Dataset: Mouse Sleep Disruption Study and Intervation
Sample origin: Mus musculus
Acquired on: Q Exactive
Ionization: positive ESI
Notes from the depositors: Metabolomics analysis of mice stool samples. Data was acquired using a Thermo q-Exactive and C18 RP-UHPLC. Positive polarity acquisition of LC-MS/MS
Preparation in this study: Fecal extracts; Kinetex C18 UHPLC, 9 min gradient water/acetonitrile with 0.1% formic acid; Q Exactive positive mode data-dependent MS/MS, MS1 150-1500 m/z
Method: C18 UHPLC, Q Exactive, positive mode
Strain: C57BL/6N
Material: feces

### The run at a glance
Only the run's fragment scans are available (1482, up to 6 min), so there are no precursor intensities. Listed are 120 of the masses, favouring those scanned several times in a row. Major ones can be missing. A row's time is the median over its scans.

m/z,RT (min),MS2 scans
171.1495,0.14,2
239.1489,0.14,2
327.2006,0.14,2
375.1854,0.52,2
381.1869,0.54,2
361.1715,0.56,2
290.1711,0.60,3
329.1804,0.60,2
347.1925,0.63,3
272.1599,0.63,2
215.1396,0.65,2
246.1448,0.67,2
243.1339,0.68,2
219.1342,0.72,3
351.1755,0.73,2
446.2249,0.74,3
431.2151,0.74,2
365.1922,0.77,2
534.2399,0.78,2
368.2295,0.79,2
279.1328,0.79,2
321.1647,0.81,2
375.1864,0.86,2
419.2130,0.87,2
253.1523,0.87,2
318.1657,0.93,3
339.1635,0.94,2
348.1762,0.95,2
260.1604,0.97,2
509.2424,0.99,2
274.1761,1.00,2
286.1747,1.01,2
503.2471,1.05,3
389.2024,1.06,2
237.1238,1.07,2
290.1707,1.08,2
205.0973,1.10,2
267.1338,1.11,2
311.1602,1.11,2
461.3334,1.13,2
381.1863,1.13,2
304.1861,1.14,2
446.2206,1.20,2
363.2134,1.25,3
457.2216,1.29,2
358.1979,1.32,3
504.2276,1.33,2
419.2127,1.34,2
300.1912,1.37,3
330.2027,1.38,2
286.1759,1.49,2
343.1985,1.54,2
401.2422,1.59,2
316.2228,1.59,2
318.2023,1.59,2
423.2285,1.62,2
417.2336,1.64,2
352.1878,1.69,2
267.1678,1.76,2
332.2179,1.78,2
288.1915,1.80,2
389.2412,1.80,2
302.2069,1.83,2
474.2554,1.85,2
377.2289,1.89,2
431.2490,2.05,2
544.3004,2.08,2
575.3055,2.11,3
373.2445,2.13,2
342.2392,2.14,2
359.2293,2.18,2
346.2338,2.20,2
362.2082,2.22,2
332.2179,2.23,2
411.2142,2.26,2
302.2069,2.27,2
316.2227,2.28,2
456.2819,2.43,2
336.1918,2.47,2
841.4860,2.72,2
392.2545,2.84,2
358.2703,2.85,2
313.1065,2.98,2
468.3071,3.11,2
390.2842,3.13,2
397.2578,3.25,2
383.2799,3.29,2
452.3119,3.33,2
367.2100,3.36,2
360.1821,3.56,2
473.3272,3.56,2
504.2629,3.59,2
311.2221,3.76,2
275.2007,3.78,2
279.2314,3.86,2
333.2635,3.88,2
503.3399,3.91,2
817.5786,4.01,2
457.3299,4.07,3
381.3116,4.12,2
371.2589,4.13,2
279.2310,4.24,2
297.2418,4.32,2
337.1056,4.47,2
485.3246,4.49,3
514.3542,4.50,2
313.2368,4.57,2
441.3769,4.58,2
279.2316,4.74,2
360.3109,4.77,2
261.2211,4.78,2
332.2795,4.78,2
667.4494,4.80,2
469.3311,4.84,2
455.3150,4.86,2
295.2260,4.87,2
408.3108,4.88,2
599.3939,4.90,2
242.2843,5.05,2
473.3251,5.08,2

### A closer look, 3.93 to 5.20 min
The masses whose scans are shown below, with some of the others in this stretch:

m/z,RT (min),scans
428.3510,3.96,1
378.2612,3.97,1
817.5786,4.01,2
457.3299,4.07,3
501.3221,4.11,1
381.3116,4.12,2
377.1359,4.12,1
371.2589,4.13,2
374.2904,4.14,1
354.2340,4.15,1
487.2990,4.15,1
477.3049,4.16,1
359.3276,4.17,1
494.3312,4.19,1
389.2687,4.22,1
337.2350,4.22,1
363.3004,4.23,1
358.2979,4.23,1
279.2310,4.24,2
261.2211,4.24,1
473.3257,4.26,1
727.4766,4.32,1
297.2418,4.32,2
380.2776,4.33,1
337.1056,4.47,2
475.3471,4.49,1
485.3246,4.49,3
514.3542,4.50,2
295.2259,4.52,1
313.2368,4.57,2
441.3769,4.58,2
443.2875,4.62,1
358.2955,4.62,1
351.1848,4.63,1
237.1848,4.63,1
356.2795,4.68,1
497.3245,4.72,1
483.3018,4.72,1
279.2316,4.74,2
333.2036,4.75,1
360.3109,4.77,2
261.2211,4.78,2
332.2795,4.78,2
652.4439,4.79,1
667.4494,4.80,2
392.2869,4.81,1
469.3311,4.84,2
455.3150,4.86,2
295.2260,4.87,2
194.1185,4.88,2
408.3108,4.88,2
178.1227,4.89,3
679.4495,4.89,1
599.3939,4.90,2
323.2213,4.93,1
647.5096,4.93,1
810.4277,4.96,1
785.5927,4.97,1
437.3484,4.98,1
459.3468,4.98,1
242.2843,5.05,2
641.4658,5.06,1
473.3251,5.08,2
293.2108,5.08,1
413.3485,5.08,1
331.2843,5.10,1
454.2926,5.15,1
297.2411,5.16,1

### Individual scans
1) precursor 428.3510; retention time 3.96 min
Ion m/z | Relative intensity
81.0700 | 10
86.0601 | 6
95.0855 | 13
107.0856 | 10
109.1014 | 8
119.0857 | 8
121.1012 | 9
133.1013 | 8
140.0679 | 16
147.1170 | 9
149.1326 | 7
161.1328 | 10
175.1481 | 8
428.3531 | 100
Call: Composition C28H46NO2+; not identified further.
Peak assignments:
81.0700 C6H9+
86.0601 C4H8NO+
95.0855 C7H11+
107.0856 C8H11+
109.1014 C8H13+
119.0857 C9H11+
121.1012 C9H13+
133.1013 C10H13+
147.1170 C11H15+
149.1326 C11H17+
161.1328 C12H17+
175.1481 C13H19+
428.3531 C28H46NO2+ (precursor)

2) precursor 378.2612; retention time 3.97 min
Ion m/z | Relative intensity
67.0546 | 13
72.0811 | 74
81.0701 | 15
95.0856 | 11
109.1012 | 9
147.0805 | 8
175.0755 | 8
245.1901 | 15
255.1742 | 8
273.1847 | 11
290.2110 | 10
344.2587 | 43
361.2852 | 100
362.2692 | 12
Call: By mass alone: 109.1012 C8H13+, 95.0856 C7H11+, 81.0701 C6H9+, 72.0811 C4H10N+, 67.0546 C5H7+. No confident formula. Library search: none.

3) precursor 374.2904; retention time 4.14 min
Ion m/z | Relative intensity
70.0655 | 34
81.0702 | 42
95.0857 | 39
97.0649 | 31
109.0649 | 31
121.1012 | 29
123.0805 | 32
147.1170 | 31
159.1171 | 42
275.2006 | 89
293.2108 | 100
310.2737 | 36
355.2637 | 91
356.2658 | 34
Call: Ion formula probably C20H40NO5+.
Peak assignments:
70.0655 C4H8N+
81.0702 C6H9+
95.0857 C7H11+
97.0649 C6H9O+
109.0649 C7H9O+
121.1012 C9H13+
123.0805 C8H11O+
147.1170 C11H15+
159.1171 C12H15+
275.2006 C18H27O2+
293.2108 C18H29O3+
310.2737 C19H36NO2+ (loss of CH2O2 + H2O)

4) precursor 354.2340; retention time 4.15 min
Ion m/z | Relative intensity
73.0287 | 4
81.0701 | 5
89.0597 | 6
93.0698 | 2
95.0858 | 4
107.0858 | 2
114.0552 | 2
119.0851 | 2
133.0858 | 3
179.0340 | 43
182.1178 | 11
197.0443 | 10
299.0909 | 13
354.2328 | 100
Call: By mass alone: 114.0552 C5H8NO2+, 107.0858 C8H11+, 95.0858 C7H11+, 93.0698 C7H9+, 89.0597 C4H9O2+, 81.0701 C6H9+, 73.0287 C3H5O2+. No confident formula. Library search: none.

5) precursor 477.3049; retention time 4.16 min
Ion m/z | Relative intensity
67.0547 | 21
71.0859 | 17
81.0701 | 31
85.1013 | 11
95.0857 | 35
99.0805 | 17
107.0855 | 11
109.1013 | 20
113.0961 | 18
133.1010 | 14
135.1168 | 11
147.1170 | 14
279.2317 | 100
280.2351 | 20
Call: Ion formula probably C24H45O9+. Class: Fatty Acyls.
Peak assignments:
67.0547 C5H7+
71.0859 C5H11+
81.0701 C6H9+
85.1013 C6H13+
95.0857 C7H11+
99.0805 C6H11O+
107.0855 C8H11+
109.1013 C8H13+
113.0961 C7H13O+
133.1010 C10H13+
135.1168 C10H15+
147.1170 C11H15+
279.2317 C18H31O2+ (loss of C6H14O7)

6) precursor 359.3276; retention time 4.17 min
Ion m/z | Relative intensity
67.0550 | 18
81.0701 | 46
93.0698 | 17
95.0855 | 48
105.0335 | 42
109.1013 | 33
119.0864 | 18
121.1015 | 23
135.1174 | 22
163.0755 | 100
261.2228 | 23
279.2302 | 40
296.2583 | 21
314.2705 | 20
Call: Ion C20H43N2O3+, likely [M+H]+ of C20H42N2O3; structure open. A better scan would help confirm this.
Possible structures for C20H42N2O3 [M+H]+ (probability):
NCCCCNC(=O)CCCCCCCCC(O)CCCCCCO (in silico): 0.07
NCCCCNC(=O)CCCCCCCC(O)CCCCCCCO (in silico): 0.06
something else: 0.87
Peak assignments:
67.0550 C5H7+
81.0701 C6H9+
93.0698 C7H9+
95.0855 C7H11+
105.0335 C7H5O+
109.1013 C8H13+
119.0864 C9H11+
121.1015 C9H13+
135.1174 C10H15+
296.2583 C18H34NO2+
314.2705 C18H36NO3+ (loss of C2H7N)

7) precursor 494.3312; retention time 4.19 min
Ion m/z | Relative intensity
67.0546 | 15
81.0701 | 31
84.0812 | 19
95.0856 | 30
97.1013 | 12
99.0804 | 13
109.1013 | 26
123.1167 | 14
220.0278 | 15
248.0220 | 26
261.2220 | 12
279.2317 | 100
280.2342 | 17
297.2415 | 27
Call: Ion C24H48NO9+, likely [M+NH4]+ of C24H44O9; structure open.
Peak assignments:
67.0546 C5H7+
81.0701 C6H9+
95.0856 C7H11+
97.1013 C7H13+
99.0804 C6H11O+
109.1013 C8H13+
123.1167 C9H15+
261.2220 C18H29O+
297.2415 C18H33O3+ (loss of C6H15NO6)

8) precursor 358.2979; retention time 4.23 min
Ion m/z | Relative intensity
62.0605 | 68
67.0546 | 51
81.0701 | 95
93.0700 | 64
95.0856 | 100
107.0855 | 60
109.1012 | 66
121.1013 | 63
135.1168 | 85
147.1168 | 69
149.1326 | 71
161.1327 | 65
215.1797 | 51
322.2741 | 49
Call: By mass alone: 149.1326 C11H17+, 147.1168 C11H15+, 135.1168 C10H15+, 121.1013 C9H13+, 109.1012 C8H13+, 107.0855 C8H11+, 95.0856 C7H11+, 93.0700 C7H9+, 81.0701 C6H9+, 67.0546 C5H7+, 62.0605 C2H8NO+. No confident formula. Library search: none.

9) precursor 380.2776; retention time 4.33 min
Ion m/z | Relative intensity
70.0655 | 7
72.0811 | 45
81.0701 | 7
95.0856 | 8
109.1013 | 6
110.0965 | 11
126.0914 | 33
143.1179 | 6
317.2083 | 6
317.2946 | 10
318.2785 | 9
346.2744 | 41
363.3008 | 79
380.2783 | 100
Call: By mass alone: 110.0965 C7H12N+, 109.1013 C8H13+, 95.0856 C7H11+, 81.0701 C6H9+, 72.0811 C4H10N+, 70.0655 C4H8N+. No confident formula. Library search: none.

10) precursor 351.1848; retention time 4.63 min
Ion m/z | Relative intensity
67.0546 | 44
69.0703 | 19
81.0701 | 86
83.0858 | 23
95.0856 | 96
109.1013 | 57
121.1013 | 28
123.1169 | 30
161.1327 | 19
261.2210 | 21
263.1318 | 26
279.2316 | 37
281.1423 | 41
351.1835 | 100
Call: By mass alone: 161.1327 C12H17+, 123.1169 C9H15+, 121.1013 C9H13+, 109.1013 C8H13+, 95.0856 C7H11+, 83.0858 C6H11+, 81.0701 C6H9+, 69.0703 C5H9+, 67.0546 C5H7+. Tentative formulas, best first: C17H27N4O2S+, score 0.35. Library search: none.

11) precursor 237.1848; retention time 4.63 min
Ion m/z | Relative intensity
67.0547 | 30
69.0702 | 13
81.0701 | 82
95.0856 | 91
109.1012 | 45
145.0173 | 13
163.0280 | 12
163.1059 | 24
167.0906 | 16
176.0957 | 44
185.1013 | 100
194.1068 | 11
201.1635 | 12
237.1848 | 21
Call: Composition C15H25O2+; not identified further.
Peak assignments:
67.0547 C5H7+ (loss of C10H18O2)
69.0702 C5H9+ (loss of C10H16O2)
81.0701 C6H9+ (loss of C9H16O2)
95.0856 C7H11+ (loss of C8H14O2)
109.1012 C8H13+ (loss of C7H12O2)
201.1635 C15H21+ (loss of 2 H2O)
237.1848 C15H25O2+ (precursor)

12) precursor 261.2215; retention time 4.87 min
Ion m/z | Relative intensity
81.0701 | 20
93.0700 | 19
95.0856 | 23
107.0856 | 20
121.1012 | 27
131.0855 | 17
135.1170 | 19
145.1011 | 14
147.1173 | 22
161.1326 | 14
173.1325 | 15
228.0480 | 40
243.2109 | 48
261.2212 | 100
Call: Composition C18H29O+; not identified further.
Peak assignments:
81.0701 C6H9+ (loss of C12H20O)
93.0700 C7H9+ (loss of C11H20O)
95.0856 C7H11+ (loss of C11H18O)
107.0856 C8H11+ (loss of C10H18O)
121.1012 C9H13+ (loss of C9H16O)
131.0855 C10H11+ (loss of C8H18O)
135.1170 C10H15+ (loss of C8H14O)
145.1011 C11H13+ (loss of C7H16O)
147.1173 C11H15+ (loss of C7H14O)
161.1326 C12H17+ (loss of C6H12O)
173.1325 C13H17+ (loss of C5H12O)
243.2109 C18H27+ (loss of H2O)
261.2212 C18H29O+ (precursor)

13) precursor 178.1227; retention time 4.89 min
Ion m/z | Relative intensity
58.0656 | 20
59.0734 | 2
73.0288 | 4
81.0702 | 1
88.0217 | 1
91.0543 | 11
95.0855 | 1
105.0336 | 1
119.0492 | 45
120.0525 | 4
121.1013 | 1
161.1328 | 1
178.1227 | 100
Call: Composition C11H16NO+; not identified further. Class: Benzene and substituted derivatives.
Possible structures for C11H16NO [M]+ (probability):
(3-formylphenyl)methyl-trimethylazanium, C[N+](C)(C)Cc1cccc(C=O)c1: 0.34
(2-formylphenyl)methyl-trimethylazanium, C[N+](C)(C)Cc1ccccc1C=O: 0.27
trimethyl(phenacyl)azanium, C[N+](C)(C)CC(=O)c1ccccc1: 0.16
(4-formylphenyl)methyl-trimethylazanium, C[N+](C)(C)Cc1ccc(C=O)cc1: 0.04
something else: 0.19
Peak assignments:
58.0656 C3H8N+ (loss of C8H8O)
91.0543 C7H7+ (loss of C4H9NO)
119.0492 C8H7O+ (loss of C3H9N)
178.1227 C11H16NO+ (precursor)

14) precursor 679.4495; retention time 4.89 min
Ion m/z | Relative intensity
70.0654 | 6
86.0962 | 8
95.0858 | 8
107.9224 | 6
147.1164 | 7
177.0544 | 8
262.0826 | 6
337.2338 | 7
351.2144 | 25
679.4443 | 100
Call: By mass alone: 147.1164 C11H15+, 95.0858 C7H11+, 86.0962 C5H12N+, 70.0654 C4H8N+. No confident formula. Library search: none.

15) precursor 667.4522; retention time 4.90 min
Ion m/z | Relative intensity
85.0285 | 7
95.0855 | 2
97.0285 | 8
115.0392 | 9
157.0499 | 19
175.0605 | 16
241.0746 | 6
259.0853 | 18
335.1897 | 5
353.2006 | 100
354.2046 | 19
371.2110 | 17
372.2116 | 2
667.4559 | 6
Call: By mass alone: 115.0392 C5H7O3+, 85.0285 C4H5O2+. No confident formula. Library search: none.

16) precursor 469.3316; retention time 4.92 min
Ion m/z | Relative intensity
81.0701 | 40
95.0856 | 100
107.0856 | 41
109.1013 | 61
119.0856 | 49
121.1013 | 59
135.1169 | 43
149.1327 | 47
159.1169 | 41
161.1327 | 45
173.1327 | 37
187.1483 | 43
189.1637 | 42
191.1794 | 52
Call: Composition C30H45O4+; not identified further. Class: Prenol lipids.
Peak assignments:
81.0701 C6H9+
95.0856 C7H11+
107.0856 C8H11+
109.1013 C8H13+
119.0856 C9H11+
121.1013 C9H13+
135.1169 C10H15+
149.1327 C11H17+
159.1169 C12H15+
161.1327 C12H17+
173.1327 C13H17+
187.1483 C14H19+
189.1637 C14H21+
191.1794 C14H23+

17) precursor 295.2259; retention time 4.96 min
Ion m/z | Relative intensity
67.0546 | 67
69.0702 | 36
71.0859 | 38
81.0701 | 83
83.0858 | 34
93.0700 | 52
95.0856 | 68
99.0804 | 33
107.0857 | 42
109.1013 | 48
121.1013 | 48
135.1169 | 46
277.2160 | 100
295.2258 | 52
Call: Composition C18H31O3+; not identified further.
Peak assignments:
67.0546 C5H7+
69.0702 C5H9+
71.0859 C5H11+
81.0701 C6H9+
83.0858 C6H11+
93.0700 C7H9+
95.0856 C7H11+
99.0804 C6H11O+ (loss of C12H20O2)
107.0857 C8H11+ (loss of C10H20O3)
109.1013 C8H13+ (loss of C10H18O3)
121.1013 C9H13+ (loss of C9H18O3)
135.1169 C10H15+ (loss of C8H16O3)
277.2160 C18H29O2+ (loss of H2O)
295.2258 C18H31O3+ (precursor)

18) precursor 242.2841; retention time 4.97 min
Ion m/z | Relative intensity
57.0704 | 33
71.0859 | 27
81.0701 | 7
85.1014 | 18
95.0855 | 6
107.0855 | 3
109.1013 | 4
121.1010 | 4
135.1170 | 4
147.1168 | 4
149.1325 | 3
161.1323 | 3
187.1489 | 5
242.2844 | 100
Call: Composition C16H36N+; not identified further. Class: Organonitrogen compounds.
Peak assignments:
57.0704 C4H9+ (loss of C12H27N)
71.0859 C5H11+ (loss of C11H25N)
85.1014 C6H13+ (loss of C10H23N)
242.2844 C16H36N+ (precursor)

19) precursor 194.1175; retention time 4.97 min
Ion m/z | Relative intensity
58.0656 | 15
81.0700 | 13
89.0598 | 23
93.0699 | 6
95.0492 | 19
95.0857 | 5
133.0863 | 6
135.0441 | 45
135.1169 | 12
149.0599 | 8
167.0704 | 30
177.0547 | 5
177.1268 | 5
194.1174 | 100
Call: Composition C11H16NO2+; not identified further.
Peak assignments:
58.0656 C3H8N+ (loss of C8H8O2)
81.0700 C6H9+ (loss of C5H7NO2)
93.0699 C7H9+ (loss of C4H7NO2)
95.0492 C6H7O+ (loss of C5H9NO)
95.0857 C7H11+ (loss of C4H5NO2)
135.0441 C8H7O2+ (loss of C3H9N)
135.1169 C10H15+ (loss of CHNO2)
149.0599 C9H9O2+ (loss of C2H7N)
194.1174 C11H16NO2+ (precursor)

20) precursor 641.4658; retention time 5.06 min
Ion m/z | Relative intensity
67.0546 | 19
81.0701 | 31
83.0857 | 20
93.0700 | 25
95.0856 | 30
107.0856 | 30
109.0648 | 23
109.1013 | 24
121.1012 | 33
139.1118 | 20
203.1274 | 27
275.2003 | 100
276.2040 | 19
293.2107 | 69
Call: By mass alone: 121.1012 C9H13+, 109.1013 C8H13+, 107.0856 C8H11+, 95.0856 C7H11+, 93.0700 C7H9+, 83.0857 C6H11+, 81.0701 C6H9+, 67.0546 C5H7+. No confident formula. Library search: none.

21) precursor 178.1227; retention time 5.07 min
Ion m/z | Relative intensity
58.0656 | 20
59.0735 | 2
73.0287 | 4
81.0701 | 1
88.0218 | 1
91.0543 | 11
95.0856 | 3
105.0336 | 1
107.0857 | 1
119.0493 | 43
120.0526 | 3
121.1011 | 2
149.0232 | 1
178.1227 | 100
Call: Composition C11H16NO+; not identified further. Class: Benzene and substituted derivatives.
Possible structures for C11H16NO [M]+ (probability):
(3-formylphenyl)methyl-trimethylazanium, C[N+](C)(C)Cc1cccc(C=O)c1: 0.34
(2-formylphenyl)methyl-trimethylazanium, C[N+](C)(C)Cc1ccccc1C=O: 0.27
trimethyl(phenacyl)azanium, C[N+](C)(C)CC(=O)c1ccccc1: 0.16
(4-formylphenyl)methyl-trimethylazanium, C[N+](C)(C)Cc1ccc(C=O)cc1: 0.04
something else: 0.19
Peak assignments:
58.0656 C3H8N+ (loss of C8H8O)
91.0543 C7H7+ (loss of C4H9NO)
95.0856 C7H11+ (loss of C4H5NO)
119.0493 C8H7O+ (loss of C3H9N)
121.1011 C9H13+ (loss of C2H3NO)
178.1227 C11H16NO+ (precursor)

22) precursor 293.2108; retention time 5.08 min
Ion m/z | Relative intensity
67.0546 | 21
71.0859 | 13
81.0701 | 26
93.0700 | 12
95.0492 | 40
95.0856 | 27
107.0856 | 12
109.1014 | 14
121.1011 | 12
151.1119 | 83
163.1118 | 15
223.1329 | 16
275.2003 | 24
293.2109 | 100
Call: Composition C18H29O3+; not identified further.
Peak assignments:
67.0546 C5H7+
71.0859 C5H11+
81.0701 C6H9+
93.0700 C7H9+
95.0492 C6H7O+ (loss of C12H22O2)
95.0856 C7H11+ (loss of C11H18O3)
107.0856 C8H11+ (loss of C10H18O3)
109.1014 C8H13+ (loss of C10H16O3)
121.1011 C9H13+ (loss of C9H16O3)
151.1119 C10H15O+ (loss of C8H14O2)
163.1118 C11H15O+ (loss of C7H14O2)
223.1329 C13H19O3+ (loss of C5H10)
275.2003 C18H27O2+ (loss of H2O)
293.2109 C18H29O3+ (precursor)

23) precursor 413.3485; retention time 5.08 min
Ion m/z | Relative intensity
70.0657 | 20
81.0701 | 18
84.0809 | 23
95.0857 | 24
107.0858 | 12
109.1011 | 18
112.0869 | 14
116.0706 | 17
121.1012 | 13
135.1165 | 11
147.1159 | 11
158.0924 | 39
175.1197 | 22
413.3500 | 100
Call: Likely C16:0 N-Acyl Arginine, CCCCCCCCCCCCCCCC(=O)NC(CCCN=C(N)N)C(=O)O or a close isomer (C22H44N4O3, [M+H]+). Class: Carboxylic acids and derivatives. A better scan would help confirm this.
Peak assignments:
70.0657 C4H8N+
81.0701 C6H9+
84.0809 C5H10N+
95.0857 C7H11+
107.0858 C8H11+
109.1011 C8H13+
112.0869 C5H10N3+
116.0706 C5H10NO2+
121.1012 C9H13+
135.1165 C10H15+
147.1159 C11H15+
158.0924 C6H12N3O2+
175.1197 C6H15N4O2+
413.3500 C22H45N4O3+ (precursor)

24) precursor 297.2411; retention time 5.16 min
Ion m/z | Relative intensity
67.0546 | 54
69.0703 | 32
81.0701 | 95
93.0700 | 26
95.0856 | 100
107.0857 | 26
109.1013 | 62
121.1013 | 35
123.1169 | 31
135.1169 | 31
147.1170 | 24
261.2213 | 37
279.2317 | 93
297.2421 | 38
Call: Composition C18H33O3+; not identified further.
Peak assignments:
67.0546 C5H7+
69.0703 C5H9+
81.0701 C6H9+
93.0700 C7H9+
95.0856 C7H11+
107.0857 C8H11+ (loss of C10H22O3)
109.1013 C8H13+ (loss of C10H20O3)
121.1013 C9H13+ (loss of C9H20O3)
123.1169 C9H15+ (loss of C9H18O3)
135.1169 C10H15+ (loss of C8H18O3)
147.1170 C11H15+
261.2213 C18H29O+ (loss of 2 H2O)
279.2317 C18H31O2+ (loss of H2O)
297.2421 C18H33O3+ (precursor)

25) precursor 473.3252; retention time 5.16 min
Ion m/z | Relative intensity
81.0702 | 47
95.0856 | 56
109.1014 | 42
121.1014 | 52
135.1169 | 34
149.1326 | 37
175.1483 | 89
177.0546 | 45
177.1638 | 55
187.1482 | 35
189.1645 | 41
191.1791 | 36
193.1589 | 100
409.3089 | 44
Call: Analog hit: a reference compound | C=C(C)C1CCC2(C(=O)O)CCC3(C)C(CCC4C5(C)CCC(=O)C(C)(C)C5C(O)CC43C)C12 | [M+H]+ | delta +1.9793 | +O -CH2. 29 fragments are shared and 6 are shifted. So [M+H]+ of C29H44O5. The formula is firmer than the structure.
Peak assignments:
81.0702 C6H9+
95.0856 C7H11+
109.1014 C8H13+
121.1014 C9H13+
135.1169 C10H15+
149.1326 C11H17+
175.1483 C13H19+
177.1638 C13H21+
187.1482 C14H19+
189.1645 C14H21+
193.1589 C13H21O+
409.3089 C28H41O2+ (loss of CH2O2 + H2O)

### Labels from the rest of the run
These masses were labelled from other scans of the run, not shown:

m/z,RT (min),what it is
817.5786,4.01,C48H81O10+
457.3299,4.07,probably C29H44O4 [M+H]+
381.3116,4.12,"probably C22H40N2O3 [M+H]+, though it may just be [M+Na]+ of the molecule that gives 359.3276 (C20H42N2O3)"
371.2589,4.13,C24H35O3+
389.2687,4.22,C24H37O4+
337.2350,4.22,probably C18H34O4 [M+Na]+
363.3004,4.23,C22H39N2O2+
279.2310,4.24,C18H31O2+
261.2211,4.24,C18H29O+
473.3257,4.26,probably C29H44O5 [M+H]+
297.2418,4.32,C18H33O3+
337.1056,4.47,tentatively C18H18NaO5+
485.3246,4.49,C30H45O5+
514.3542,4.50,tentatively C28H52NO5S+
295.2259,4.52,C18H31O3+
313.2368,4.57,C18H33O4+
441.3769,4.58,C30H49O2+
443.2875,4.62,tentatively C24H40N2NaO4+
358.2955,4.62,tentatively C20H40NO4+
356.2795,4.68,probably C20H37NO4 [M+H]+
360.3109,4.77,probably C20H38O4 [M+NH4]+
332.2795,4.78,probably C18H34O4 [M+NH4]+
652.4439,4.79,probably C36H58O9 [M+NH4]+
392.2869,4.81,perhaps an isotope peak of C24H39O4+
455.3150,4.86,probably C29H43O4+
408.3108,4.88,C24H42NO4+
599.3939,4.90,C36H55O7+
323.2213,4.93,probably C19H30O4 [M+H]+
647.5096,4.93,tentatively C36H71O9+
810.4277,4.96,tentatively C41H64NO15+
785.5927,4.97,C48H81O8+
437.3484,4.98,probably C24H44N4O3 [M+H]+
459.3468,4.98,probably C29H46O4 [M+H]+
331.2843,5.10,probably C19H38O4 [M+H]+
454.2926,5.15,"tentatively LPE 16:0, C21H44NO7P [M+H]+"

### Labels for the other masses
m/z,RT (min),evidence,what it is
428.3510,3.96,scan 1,C28H46NO2+
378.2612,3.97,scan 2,unlabelled
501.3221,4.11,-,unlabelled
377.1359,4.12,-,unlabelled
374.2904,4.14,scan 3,tentatively C20H40NO5+
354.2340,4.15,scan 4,unlabelled
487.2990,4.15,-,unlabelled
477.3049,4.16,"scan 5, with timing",probably [M+H]+ of the molecule that gives 494.3312 (C24H44O9)
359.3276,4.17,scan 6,probably C20H42N2O3 [M+H]+
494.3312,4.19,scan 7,probably C24H44O9 [M+NH4]+
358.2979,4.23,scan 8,unlabelled
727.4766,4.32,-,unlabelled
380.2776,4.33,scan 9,unlabelled
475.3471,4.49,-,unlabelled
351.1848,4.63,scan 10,unlabelled
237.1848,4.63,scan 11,C15H25O2+
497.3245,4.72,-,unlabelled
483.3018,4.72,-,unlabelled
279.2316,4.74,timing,probably [M+H-2H2O]+ of the molecule that gives 332.2795 (C18H34O4)
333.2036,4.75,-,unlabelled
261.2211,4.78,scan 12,C18H29O+
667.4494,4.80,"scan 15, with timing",probably [2M+K]+ of the molecule that gives 332.2795 (C18H34O4)
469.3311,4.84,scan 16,C30H45O4+
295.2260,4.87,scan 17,C18H31O3+
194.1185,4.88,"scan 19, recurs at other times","C11H16NO2+ (perhaps background, or a peak's tail)"
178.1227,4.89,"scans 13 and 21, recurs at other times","C11H16NO+ (perhaps background, or a peak's tail)"
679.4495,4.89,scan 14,unlabelled
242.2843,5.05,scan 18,C16H36N+
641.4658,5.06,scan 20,unlabelled
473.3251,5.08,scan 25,probably C29H44O5 [M+H]+
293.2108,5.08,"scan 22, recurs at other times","C18H29O3+ (perhaps background, or a peak's tail)"
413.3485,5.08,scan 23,"likely C16:0 N-Acyl Arginine or an isomer, C22H44N4O3 [M+H]+"
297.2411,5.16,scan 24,C18H33O3+

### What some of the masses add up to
- At 4.19 min, 2 masses probably come from one molecule, C24H44O9: 494.3312 [M+NH4]+ and 477.3049 [M+H]+.
- At 4.78 min, 3 masses probably come from one molecule, C18H34O4: 332.2795 [M+NH4]+, 279.2316 [M+H-2H2O]+ and 667.4494 [2M+K]+.